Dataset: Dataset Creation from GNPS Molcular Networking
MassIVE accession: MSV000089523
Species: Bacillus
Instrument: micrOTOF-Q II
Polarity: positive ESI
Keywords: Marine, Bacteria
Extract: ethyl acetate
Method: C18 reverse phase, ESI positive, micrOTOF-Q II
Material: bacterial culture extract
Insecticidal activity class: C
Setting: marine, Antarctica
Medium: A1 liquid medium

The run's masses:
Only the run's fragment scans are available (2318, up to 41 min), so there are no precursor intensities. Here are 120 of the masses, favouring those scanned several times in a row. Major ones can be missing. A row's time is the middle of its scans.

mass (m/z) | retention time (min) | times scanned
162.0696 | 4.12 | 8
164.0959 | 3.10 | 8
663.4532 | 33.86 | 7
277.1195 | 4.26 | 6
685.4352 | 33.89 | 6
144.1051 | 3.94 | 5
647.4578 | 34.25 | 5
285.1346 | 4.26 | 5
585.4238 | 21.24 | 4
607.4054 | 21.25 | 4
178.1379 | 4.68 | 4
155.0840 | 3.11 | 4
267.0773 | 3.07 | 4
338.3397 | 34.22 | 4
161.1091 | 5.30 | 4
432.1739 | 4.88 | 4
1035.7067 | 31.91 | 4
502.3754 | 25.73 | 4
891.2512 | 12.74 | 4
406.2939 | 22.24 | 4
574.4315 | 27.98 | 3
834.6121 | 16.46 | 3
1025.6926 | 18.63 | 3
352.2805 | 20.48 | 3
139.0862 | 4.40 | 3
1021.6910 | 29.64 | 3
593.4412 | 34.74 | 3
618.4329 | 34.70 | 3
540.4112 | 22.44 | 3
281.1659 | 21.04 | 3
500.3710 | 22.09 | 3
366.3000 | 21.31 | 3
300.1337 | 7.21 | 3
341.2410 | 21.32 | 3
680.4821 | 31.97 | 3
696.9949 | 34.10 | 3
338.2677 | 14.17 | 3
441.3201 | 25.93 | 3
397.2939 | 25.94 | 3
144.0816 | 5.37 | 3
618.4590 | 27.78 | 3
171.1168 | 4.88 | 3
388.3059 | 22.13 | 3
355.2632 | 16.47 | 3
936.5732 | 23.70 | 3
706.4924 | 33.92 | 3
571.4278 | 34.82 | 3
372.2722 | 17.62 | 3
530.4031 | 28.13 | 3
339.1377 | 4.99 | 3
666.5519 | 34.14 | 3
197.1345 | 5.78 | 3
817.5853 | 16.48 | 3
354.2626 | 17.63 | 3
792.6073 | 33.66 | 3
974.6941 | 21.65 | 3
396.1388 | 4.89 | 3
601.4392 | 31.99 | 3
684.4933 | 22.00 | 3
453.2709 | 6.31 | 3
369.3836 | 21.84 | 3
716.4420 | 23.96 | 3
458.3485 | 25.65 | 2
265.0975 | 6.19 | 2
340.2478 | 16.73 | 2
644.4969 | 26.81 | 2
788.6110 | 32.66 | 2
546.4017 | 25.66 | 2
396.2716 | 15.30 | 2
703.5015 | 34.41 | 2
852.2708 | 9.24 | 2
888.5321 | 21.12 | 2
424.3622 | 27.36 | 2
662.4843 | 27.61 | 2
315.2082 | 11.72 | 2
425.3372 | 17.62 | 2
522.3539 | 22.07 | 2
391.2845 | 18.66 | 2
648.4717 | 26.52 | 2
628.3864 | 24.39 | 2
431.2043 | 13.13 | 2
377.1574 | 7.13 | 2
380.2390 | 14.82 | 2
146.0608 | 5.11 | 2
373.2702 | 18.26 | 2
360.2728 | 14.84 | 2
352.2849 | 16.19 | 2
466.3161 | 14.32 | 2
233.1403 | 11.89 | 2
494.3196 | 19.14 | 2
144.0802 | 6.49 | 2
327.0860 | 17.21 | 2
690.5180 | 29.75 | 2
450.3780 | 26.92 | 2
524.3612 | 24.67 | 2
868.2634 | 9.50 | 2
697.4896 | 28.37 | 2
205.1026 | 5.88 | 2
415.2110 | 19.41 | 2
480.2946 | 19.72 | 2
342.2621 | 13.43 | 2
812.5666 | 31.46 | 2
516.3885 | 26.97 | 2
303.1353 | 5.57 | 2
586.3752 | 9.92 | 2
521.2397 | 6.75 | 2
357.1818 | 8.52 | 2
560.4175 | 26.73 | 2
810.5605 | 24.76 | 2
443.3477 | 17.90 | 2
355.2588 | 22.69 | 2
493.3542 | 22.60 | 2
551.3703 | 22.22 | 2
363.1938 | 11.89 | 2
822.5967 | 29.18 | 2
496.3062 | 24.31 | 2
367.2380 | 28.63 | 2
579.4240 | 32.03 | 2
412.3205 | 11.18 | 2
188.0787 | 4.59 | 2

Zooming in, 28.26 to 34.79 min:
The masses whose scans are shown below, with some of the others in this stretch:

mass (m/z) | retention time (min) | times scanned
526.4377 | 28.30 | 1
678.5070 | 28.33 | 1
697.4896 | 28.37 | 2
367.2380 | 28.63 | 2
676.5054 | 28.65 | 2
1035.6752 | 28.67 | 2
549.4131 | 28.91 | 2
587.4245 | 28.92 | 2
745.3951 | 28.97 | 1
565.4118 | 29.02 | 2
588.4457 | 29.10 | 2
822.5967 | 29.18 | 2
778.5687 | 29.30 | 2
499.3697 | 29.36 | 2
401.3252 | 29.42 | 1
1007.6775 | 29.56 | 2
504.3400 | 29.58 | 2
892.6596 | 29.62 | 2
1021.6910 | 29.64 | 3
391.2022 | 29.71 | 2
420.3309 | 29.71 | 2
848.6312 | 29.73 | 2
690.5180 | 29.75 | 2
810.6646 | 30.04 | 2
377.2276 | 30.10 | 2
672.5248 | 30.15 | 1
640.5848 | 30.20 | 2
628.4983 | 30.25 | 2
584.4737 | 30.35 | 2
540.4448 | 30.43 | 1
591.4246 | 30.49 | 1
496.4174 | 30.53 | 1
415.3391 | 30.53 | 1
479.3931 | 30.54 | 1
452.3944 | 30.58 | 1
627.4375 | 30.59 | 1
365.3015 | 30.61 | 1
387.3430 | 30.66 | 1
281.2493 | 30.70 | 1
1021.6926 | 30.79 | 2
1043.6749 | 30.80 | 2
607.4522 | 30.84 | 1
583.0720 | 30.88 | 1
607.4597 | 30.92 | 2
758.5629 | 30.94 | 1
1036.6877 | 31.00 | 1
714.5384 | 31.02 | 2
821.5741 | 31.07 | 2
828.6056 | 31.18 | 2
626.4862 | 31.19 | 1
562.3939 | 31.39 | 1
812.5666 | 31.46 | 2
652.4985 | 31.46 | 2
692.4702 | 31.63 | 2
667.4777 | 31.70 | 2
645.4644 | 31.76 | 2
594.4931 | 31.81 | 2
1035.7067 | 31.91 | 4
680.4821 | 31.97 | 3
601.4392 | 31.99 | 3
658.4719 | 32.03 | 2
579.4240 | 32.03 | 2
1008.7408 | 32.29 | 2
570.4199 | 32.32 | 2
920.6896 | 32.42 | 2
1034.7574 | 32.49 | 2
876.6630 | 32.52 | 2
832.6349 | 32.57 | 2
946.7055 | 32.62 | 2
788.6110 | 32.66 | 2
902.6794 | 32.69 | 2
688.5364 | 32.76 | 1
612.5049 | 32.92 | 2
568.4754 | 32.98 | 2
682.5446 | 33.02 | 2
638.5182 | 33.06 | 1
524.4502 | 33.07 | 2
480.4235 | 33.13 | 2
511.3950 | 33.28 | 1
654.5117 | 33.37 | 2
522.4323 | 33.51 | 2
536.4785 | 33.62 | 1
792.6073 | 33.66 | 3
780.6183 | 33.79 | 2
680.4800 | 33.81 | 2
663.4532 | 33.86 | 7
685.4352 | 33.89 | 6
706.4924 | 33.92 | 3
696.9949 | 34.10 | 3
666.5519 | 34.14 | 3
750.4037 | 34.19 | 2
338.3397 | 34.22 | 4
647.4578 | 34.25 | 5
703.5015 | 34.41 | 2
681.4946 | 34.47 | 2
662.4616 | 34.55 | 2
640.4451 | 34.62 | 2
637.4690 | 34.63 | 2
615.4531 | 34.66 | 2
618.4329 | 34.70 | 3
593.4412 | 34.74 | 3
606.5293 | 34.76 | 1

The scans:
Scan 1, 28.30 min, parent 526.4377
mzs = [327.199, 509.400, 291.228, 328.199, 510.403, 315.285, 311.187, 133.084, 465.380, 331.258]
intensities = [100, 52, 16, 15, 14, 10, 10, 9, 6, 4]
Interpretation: C27H60NO8+; most likely C27H56O8 as [M+NH4]+. No structure assigned. A better scan would help confirm this.
Structure candidates for C27H56O8 [M+NH4]+, most likely first:
- CCCCCCCCCCCC(C)OCCOCCOCCOCCOCCOCCOCCO (in silico) (7%)
- CCCCCCCC(CCCCC)OCCOCCOCCOCCOCCOCCOCCO (3%)
- other (90%)
Annotated peaks:
- 509.400 C27H57O8+ loss of NH3
- 465.380 C25H53O7+ loss of C2H7NO
- 327.199 C14H31O8+

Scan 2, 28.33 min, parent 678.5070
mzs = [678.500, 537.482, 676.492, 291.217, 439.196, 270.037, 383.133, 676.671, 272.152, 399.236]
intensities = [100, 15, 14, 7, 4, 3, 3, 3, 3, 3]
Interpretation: phosphatidylethanolamine; PE 31:0; C36H72NO8P; [M+H]+. Only the total of carbons and double bonds is known.
Annotated peaks:
- 678.500 precursor
- 537.482 C34H65O4+
- 291.217 C15H31O5+

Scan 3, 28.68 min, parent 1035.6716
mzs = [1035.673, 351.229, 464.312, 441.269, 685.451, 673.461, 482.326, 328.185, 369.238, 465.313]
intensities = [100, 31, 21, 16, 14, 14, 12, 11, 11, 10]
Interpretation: Formula: undetermined. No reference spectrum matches.

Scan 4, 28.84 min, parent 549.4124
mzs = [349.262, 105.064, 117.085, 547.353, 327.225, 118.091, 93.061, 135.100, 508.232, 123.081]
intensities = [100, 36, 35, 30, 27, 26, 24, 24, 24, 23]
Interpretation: By mass alone: 135.100 C6H15O3+, 105.064 C3H9N2O2+. Formula: undetermined. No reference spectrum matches.

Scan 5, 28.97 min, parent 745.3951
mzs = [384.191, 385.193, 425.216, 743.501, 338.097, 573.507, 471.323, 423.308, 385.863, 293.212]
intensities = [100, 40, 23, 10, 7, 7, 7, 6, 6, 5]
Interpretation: Tentative formulas, best first: C44H57O10+ 0.12. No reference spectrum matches.

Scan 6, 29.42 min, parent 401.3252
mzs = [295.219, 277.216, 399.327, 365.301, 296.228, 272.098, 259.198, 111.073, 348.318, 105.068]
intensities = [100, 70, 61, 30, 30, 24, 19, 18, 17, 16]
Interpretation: Neutral losses: 2 H2O to 365.301. Formula: undetermined. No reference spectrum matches.

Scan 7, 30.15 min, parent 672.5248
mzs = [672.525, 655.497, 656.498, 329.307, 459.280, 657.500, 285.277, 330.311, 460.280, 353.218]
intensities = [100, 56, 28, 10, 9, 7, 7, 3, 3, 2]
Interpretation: Composition C34H74NO11+; not identified further. Class: Organooxygen compounds.
Annotated peaks:
- 672.525 precursor
- 655.497 C34H71O11+ loss of NH3
- 459.280 C20H43O11+
- 285.277 C18H37O2+

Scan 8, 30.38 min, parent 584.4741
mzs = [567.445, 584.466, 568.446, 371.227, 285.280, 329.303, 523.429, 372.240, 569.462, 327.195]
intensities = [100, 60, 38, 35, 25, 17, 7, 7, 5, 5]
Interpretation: Composition C30H66NO9+; not identified further. Class: Organooxygen compounds.
Annotated peaks:
- 567.445 C30H63O9+ loss of NH3
- 371.227 C16H35O9+
- 285.280 C18H37O2+

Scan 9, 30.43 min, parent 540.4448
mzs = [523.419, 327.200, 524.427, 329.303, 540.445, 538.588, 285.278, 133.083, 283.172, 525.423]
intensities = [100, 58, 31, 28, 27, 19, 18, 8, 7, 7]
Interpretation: Tentatively CCCCCCCCCCCCCCOCCOCCOCCOCCOCCOCCOCCO or a related isomer (C28H58O8, [M+NH4]+).
Annotated peaks:
- 540.445 precursor
- 523.419 C28H59O8+ loss of NH3
- 327.200 C14H31O8+
- 285.278 C18H37O2+
- 283.172 C12H27O7+

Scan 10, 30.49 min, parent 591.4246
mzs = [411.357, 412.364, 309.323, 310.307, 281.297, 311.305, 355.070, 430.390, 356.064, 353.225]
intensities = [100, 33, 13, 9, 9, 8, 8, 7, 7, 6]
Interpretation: Ion formula probably C35H59O7+.
Annotated peaks:
- 411.357 C29H47O+

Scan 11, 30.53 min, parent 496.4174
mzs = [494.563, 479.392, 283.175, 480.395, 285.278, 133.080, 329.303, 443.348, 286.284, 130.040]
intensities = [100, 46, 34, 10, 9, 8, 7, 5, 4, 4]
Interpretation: C26H58NO7+; most likely C26H54O7 as [M+NH4]+. No structure assigned.

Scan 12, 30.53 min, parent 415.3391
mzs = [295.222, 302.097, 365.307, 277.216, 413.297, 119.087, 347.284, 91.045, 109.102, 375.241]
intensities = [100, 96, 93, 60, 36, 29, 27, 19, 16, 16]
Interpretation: By mass alone: 109.102 C8H13+. Formula: undetermined. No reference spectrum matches.

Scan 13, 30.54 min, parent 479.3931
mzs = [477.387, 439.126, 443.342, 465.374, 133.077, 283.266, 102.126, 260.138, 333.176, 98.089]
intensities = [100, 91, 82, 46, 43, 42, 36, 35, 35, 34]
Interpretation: Comes out with scan 11, and the two masses fit one molecule, C26H54O7, as [M+NH4]+ there and [M+H]+ here. That would make the ion C26H55O7+.

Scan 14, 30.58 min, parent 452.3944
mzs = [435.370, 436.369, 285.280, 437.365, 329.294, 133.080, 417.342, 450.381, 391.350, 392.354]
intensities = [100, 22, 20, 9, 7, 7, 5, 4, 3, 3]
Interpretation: Tentatively CCCCCCCCCCCCCCOCCOCCOCCOCCOCCO or a related isomer (C24H50O6, [M+NH4]+). Class: Organooxygen compounds. A better scan would help confirm this.
Annotated peaks:
- 435.370 C24H51O6+ loss of NH3

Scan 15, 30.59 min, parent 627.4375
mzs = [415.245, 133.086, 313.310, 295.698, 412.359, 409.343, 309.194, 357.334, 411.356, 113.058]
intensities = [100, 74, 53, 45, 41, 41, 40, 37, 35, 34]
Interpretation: Ion formula probably C32H59N4O8+. The call may need more than this one scan.
Annotated peaks:
- 415.245 C20H35N2O7+
- 412.359 C28H46NO+
- 357.334 C22H45O3+
- 313.310 C20H41O2+
- 113.058 C6H9O2+

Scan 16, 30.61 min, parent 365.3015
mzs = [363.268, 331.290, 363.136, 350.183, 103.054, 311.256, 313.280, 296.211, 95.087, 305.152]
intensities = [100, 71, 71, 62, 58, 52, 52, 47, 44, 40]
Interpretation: By mass alone: 95.087 C7H11+. Formula: undetermined. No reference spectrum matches.

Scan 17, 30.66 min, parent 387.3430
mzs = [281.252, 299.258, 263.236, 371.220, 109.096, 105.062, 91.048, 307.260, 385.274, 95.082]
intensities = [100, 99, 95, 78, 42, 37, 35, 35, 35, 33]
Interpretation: Formula: undetermined. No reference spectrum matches.

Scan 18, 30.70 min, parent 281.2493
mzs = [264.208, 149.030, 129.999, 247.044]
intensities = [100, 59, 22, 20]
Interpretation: Ion formula probably C18H33O2+.

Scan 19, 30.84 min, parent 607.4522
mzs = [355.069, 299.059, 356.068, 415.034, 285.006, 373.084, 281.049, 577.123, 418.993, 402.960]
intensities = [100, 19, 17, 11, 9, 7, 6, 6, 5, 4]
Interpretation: Reads as siloxane background ion.

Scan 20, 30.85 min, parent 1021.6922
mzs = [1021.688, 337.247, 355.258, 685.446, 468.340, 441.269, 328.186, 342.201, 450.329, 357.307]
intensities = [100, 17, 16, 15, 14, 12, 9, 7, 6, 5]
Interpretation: Tentatively CCCCCCCCCCCC1CC(=O)NC(CCC(N)=O)C(=O)NC(CC(C)C)C(=O)NC(CC(C)C)C(=O)NC(C(C)C)C(=O)NC(CC(=O)O)C(=O)NC(CC(C)C)C(=O)NC(C(C)CC)C(=O)O1 or a related isomer (C52H92N8O12, [M+H]+). A better scan would help confirm this.

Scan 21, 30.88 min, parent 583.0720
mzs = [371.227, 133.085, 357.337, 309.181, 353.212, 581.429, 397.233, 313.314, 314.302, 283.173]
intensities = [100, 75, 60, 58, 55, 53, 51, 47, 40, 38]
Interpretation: Formula: undetermined. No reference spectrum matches.

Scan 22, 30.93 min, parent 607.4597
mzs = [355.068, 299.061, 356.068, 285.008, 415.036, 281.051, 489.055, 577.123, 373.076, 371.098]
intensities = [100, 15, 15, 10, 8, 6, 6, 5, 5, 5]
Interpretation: Reads as siloxane background ion.

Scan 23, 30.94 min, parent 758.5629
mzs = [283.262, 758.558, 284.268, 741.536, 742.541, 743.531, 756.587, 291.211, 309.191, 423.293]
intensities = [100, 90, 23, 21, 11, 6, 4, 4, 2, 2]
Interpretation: Neutral losses: NH3 to 741.536. Tentative formulas, best first: C38H80NO13+ 0.15. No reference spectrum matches.

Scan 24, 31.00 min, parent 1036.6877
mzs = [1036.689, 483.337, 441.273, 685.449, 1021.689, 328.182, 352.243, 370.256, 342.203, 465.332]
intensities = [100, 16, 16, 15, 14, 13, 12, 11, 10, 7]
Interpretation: Tentatively Pumilacidin B, CC(C)CCCCCCCCCC1CC(=O)NC(CCC(=O)O)C(=O)NC(CC(C)C)C(=O)NC(CC(C)C)C(=O)NC(CC(C)C)C(=O)NC(CC(=O)O)C(=O)NC(CC(C)C)C(=O)NC(C(C)C)C(=O)O1 or a related isomer (C53H93N7O13, [M+H]+).

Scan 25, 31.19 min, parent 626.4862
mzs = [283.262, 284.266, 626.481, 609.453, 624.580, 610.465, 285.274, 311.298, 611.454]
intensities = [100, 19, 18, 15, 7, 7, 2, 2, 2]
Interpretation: Likely CCCCCCCCCCCCCCCC(=O)OCCOCCOCCOCCOCCOCCOCCOCCO or a close isomer (C32H64O10, [M+NH4]+).
Annotated peaks:
- 626.481 precursor
- 609.453 C32H65O10+ loss of NH3
- 283.262 C18H35O2+

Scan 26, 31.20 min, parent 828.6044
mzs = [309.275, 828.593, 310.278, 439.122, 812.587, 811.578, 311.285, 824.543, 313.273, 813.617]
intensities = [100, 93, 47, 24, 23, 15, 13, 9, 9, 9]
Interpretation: C42H86NO14+; most likely C42H82O14 as [M+NH4]+. No structure assigned. A better scan would help confirm this.
Structure candidates for C42H82O14 [M+NH4]+, most likely first:
- CCCCCCCCC=CCCCCCCCC(=O)OCCOCCOCCOCCOCCOCCOCCOCCOCCOCCOCCOCCO (41%)
- CCCCCCCCC=CCCCCCCCC(=O)C(O)COCCOCCOCCOCCOCCOCCOCCOCCOCCOCCOCCO (3%)
- other (56%)
Annotated peaks:
- 828.593 precursor
- 811.578 C42H83O14+ loss of NH3
- 313.273 C19H37O3+
- 309.275 C20H37O2+

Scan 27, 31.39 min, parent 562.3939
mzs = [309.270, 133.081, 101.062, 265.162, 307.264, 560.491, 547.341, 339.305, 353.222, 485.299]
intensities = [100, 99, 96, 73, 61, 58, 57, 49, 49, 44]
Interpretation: Ion formula probably C27H57NNaO9+. This ion alone may not settle the call. Some main peaks are unassigned, so the spectrum may be mixed.

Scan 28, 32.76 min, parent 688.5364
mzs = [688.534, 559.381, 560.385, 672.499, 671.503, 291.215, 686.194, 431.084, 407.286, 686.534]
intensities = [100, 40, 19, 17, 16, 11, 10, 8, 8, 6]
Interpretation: Neutral losses: NH3 to 671.503. Tentative formulas, best first: C38H74NO9+ 0.73. Top candidate: [M+H]+ of C38H73NO9. Assuming C38H74NO9+: peaks explained: 672.499 C37H70NO9+, 671.503 C38H71O9+, 559.381 C30H55O9+, 291.215 C15H31O5+. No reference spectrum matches.

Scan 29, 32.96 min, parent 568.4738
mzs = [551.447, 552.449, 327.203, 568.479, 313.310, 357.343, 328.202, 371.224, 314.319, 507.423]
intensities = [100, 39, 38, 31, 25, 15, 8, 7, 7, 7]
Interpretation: Composition C30H66NO8+; not identified further. Class: Organooxygen compounds.
Annotated peaks:
- 568.479 precursor
- 551.447 C30H63O8+ loss of NH3
- 507.423 C28H59O7+ loss of C2H7NO
- 327.203 C14H31O8+

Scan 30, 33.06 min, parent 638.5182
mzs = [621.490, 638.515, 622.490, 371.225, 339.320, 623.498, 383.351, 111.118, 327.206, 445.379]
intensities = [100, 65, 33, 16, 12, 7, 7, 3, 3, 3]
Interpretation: Composition C34H72NO9+; not identified further.
Annotated peaks:
- 638.515 precursor
- 622.490 C33H68NO9+ loss of CH4
- 621.490 C34H69O9+ loss of NH3
- 371.225 C16H35O9+
- 339.320 C22H43O2+

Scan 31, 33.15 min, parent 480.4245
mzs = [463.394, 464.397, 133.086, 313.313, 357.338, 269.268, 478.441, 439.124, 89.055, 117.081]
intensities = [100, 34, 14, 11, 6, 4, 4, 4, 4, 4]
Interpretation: Composition C26H58NO6+; not identified further.
Annotated peaks:
- 463.394 C26H55O6+ loss of NH3

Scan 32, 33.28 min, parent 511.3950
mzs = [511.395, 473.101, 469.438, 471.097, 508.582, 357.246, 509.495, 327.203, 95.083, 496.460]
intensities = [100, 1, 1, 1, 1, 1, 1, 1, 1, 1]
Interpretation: Ion formula probably C28H56NaO6+. This ion alone may not settle the call.

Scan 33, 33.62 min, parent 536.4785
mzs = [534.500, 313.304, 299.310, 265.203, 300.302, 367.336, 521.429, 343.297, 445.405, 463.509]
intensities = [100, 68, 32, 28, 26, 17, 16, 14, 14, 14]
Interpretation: Formula: undetermined. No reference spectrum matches.

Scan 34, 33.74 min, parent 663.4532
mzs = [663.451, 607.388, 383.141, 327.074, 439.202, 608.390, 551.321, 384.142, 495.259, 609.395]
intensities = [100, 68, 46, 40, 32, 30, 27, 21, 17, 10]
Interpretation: [M+H]+ of C42H63O4P. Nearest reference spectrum Tris(2,4-di-tert-butylphenyl)phosphate, CC(C)(C)c1ccc(OP(=O)(Oc2ccc(C(C)(C)C)cc2C(C)(C)C)Oc2ccc(C(C)(C)C)cc2C(C)(C)C)c(C(C)(C)C)c1; the fit is partial, so an isomer is as likely. Class: Organic phosphoric acids and derivatives.
Annotated peaks:
- 663.451 precursor
- 607.388 C38H56O4P+ loss of C4H8
- 439.202 C26H32O4P+
- 383.141 C22H24O4P+
- 327.074 C18H16O4P+

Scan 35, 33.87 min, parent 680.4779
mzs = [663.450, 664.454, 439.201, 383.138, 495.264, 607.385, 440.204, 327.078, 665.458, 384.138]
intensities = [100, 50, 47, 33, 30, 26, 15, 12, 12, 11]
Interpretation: Elutes with scan 34, and the two masses fit one molecule, C42H63O4P, as [M+H]+ there and [M+NH4]+ here. [M+NH4]+ of C42H63O4P, probably Tris(2,4-di-tert-butylphenyl)phosphate, CC(C)(C)c1ccc(OP(=O)(Oc2ccc(C(C)(C)C)cc2C(C)(C)C)Oc2ccc(C(C)(C)C)cc2C(C)(C)C)c(C(C)(C)C)c1. Class: Organic phosphoric acids and derivatives.
Structure candidates for C42H63O4P [M+NH4]+, most likely first:
- Tris(2,4-di-tert-butylphenyl)phosphate, CC(C)(C)c1ccc(OP(=O)(Oc2ccc(C(C)(C)C)cc2C(C)(C)C)Oc2ccc(C(C)(C)C)cc2C(C)(C)C)c(C(C)(C)C)c1 (82%)
- other (18%)
Annotated peaks:
- 663.450 C42H64O4P+ loss of NH3
- 607.385 C38H56O4P+ loss of C4H11N
- 495.264 C30H40O4P+
- 439.201 C26H32O4P+
- 384.138 C21H23NO4P+
- 383.138 C22H24O4P+

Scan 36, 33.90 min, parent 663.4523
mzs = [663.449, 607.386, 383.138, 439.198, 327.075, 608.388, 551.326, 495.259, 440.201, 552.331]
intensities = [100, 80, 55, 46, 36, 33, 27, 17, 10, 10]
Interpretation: Comes out with scan 35, and the two masses fit one molecule, C42H63O4P, as [M+NH4]+ there and [M+H]+ here. So this ion is probably C42H64O4P+.
Annotated peaks:
- 663.449 precursor
- 607.386 C38H56O4P+ loss of C4H8
- 551.326 C34H48O4P+
- 495.259 C30H40O4P+
- 439.198 C26H32O4P+
- 383.138 C22H24O4P+
- 327.075 C18H16O4P+

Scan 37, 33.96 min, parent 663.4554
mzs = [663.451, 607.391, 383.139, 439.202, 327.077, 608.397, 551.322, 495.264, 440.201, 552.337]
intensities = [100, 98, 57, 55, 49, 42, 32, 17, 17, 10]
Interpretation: Elutes with scan 35, and the two masses fit one molecule, C42H63O4P, as [M+NH4]+ there and [M+H]+ here. Formula C42H63O4P, ion [M+H]+. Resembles Tris(2,4-di-tert-butylphenyl)phosphate (CC(C)(C)c1ccc(OP(=O)(Oc2ccc(C(C)(C)C)cc2C(C)(C)C)Oc2ccc(C(C)(C)C)cc2C(C)(C)C)c(C(C)(C)C)c1) but not peak for peak; possibly an isomer.
Annotated peaks:
- 663.451 precursor
- 607.391 C38H56O4P+ loss of C4H8
- 495.264 C30H40O4P+
- 439.202 C26H32O4P+
- 383.139 C22H24O4P+

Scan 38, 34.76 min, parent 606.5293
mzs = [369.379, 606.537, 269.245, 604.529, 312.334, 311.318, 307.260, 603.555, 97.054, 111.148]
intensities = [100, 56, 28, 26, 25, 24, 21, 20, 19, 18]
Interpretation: Formula: undetermined. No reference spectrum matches.

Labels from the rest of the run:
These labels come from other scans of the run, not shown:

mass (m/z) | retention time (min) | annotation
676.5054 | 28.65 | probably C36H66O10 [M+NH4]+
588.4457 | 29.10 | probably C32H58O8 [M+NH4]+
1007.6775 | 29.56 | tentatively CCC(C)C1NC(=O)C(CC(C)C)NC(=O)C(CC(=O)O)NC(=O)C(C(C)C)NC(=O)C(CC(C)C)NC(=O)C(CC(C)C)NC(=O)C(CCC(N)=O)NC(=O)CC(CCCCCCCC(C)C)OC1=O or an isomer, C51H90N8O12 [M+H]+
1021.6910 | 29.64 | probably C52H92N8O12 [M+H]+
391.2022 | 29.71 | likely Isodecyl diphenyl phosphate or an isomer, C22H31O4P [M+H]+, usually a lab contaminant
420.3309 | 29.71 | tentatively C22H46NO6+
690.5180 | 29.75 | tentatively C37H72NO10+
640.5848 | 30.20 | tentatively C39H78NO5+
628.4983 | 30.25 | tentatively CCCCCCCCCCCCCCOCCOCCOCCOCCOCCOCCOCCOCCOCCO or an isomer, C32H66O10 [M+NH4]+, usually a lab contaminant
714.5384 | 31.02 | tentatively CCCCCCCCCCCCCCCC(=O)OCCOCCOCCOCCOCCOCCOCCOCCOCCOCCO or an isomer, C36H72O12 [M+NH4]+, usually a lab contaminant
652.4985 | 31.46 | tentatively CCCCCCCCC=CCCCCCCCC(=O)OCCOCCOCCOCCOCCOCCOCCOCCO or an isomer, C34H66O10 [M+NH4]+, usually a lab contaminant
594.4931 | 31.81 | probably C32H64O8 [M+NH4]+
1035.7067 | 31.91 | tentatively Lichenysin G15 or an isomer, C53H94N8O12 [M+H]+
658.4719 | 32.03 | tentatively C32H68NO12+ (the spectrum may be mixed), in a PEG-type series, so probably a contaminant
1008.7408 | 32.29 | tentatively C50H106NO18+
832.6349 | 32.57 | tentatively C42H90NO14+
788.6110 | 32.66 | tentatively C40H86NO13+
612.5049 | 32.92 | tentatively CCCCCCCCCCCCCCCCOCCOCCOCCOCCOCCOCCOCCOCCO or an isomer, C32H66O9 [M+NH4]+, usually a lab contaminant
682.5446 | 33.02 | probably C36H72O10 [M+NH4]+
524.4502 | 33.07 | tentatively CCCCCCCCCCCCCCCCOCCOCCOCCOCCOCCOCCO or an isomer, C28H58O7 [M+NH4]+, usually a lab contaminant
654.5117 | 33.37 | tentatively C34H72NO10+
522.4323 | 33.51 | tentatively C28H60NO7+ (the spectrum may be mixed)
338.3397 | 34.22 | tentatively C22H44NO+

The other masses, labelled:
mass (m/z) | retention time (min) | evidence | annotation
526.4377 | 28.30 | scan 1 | probably C27H56O8 [M+NH4]+
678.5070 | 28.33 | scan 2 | PE 31:0, C36H72NO8P [M+H]+
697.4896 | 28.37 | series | probably a PEG-type polymer or detergent, one of a series with steps of C2H4O
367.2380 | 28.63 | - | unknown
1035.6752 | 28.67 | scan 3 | unknown
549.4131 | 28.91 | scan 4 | unknown
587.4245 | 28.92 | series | probably a PEG-type polymer or detergent, one of a series with steps of C2H4O
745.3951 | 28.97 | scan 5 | unknown
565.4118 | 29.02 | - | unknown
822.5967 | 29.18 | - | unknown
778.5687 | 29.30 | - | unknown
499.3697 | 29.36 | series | probably a PEG-type polymer or detergent, one of a series with steps of C2H4O
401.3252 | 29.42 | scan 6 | unknown
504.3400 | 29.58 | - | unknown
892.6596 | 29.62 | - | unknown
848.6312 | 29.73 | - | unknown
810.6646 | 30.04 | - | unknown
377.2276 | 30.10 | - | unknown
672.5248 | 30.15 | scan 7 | C34H74NO11+
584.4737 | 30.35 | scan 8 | C30H66NO9+, in a PEG-type series, so probably a contaminant
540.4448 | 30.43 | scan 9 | tentatively CCCCCCCCCCCCCCOCCOCCOCCOCCOCCOCCOCCO or an isomer, C28H58O8 [M+NH4]+, usually a lab contaminant
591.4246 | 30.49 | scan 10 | tentatively C35H59O7+
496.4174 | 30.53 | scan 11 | probably C26H54O7 [M+NH4]+, in a PEG-type series, so probably a contaminant
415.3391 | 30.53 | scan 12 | unknown
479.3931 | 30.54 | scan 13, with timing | probably [M+H]+ of the molecule that gives 496.4174 (C26H54O7), in a PEG-type series, so probably a contaminant
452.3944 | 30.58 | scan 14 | tentatively CCCCCCCCCCCCCCOCCOCCOCCOCCOCCO or an isomer, C24H50O6 [M+NH4]+, usually a lab contaminant
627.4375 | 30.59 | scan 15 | tentatively C32H59N4O8+
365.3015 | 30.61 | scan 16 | unknown
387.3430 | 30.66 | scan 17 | unknown
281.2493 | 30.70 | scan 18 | tentatively C18H33O2+
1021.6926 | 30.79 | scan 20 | tentatively CCCCCCCCCCCC1CC(=O)NC(CCC(N)=O)C(=O)NC(CC(C)C)C(=O)NC(CC(C)C)C(=O)NC(C(C)C)C(=O)NC(CC(=O)O)C(=O)NC(CC(C)C)C(=O)NC(C(C)CC)C(=O)O1 or an isomer, C52H92N8O12 [M+H]+
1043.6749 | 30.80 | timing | probably [M+Na]+ of the molecule that gives 1021.6926 (C52H92N8O12)
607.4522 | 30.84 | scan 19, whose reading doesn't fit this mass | unknown
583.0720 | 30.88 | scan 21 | unknown
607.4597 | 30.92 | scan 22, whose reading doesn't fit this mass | unknown
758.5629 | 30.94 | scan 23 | unknown
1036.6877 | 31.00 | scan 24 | tentatively Pumilacidin B or an isomer, C53H93N7O13 [M+H]+
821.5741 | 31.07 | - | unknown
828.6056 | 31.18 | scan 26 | probably C42H82O14 [M+NH4]+
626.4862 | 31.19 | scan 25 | likely CCCCCCCCCCCCCCCC(=O)OCCOCCOCCOCCOCCOCCOCCOCCO or an isomer, C32H64O10 [M+NH4]+, usually a lab contaminant
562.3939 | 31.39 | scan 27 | tentatively C27H57NNaO9+ (the spectrum may be mixed)
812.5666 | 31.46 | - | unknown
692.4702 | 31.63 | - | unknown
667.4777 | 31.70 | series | probably a PEG-type polymer or detergent, one of a series with steps of C2H4O
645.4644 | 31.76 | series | probably a PEG-type polymer or detergent, one of a series with steps of C2H4O
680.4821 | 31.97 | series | probably a PEG-type polymer or detergent, one of a series with steps of C2H4O
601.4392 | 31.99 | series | probably a PEG-type polymer or detergent, one of a series with steps of C2H4O
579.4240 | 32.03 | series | probably a PEG-type polymer or detergent, one of a series with steps of C2H4O
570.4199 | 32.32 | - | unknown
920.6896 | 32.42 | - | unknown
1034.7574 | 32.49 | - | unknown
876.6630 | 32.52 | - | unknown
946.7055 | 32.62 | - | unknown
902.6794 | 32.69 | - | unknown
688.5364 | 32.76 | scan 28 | unknown
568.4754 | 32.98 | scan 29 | C30H66NO8+, in a PEG-type series, so probably a contaminant
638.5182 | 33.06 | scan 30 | C34H72NO9+
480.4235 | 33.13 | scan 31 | C26H58NO6+, in a PEG-type series, so probably a contaminant
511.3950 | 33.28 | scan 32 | tentatively C28H56NaO6+
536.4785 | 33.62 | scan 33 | unknown
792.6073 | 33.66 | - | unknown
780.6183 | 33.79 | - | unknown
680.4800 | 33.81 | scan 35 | likely Tris(2,4-di-tert-butylphenyl)phosphate, C42H63O4P [M+NH4]+, usually a lab contaminant
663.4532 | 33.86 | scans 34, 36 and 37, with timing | probably [M+H]+ of the molecule that gives 680.4800 (likely Tris(2,4-di-tert-butylphenyl)phosphate), usually a lab contaminant
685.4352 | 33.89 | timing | probably [M+Na]+ of the molecule that gives 680.4800 (likely Tris(2,4-di-tert-butylphenyl)phosphate), usually a lab contaminant
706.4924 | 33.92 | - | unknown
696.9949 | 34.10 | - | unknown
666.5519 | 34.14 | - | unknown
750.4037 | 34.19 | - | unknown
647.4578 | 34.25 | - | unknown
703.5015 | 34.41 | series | probably a PEG-type polymer or detergent, one of a series with steps of C2H4O
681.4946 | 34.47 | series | probably a PEG-type polymer or detergent, one of a series with steps of C2H4O
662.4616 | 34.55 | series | probably a PEG-type polymer or detergent, one of a series with steps of C2H4O
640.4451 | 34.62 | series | probably a PEG-type polymer or detergent, one of a series with steps of C2H4O
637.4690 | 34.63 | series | probably a PEG-type polymer or detergent, one of a series with steps of C2H4O
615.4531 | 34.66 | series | probably a PEG-type polymer or detergent, one of a series with steps of C2H4O
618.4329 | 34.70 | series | probably a PEG-type polymer or detergent, one of a series with steps of C2H4O
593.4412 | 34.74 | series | probably a PEG-type polymer or detergent, one of a series with steps of C2H4O
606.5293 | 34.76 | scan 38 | unknown

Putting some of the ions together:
- At 30.53 min, 2 masses probably come from one molecule, C26H54O7, in a PEG-type series, so probably a contaminant: 496.4174 [M+NH4]+ and 479.3931 [M+H]+.
- At 30.79 min, 2 masses probably come from one molecule, tentatively CCCCCCCCCCCC1CC(=O)NC(CCC(N)=O)C(=O)NC(CC(C)C)C(=O)NC(CC(C)C)C(=O)NC(C(C)C)C(=O)NC(CC(=O)O)C(=O)NC(CC(C)C)C(=O)NC(C(C)CC)C(=O)O1 or an isomer (C52H92N8O12): 1021.6926 [M+H]+ and 1043.6749 [M+Na]+.
- At 33.81 min, 3 masses probably come from one molecule, likely Tris(2,4-di-tert-butylphenyl)phosphate (C42H63O4P), usually a lab contaminant: 680.4800 [M+NH4]+, 663.4532 [M+H]+ and 685.4352 [M+Na]+.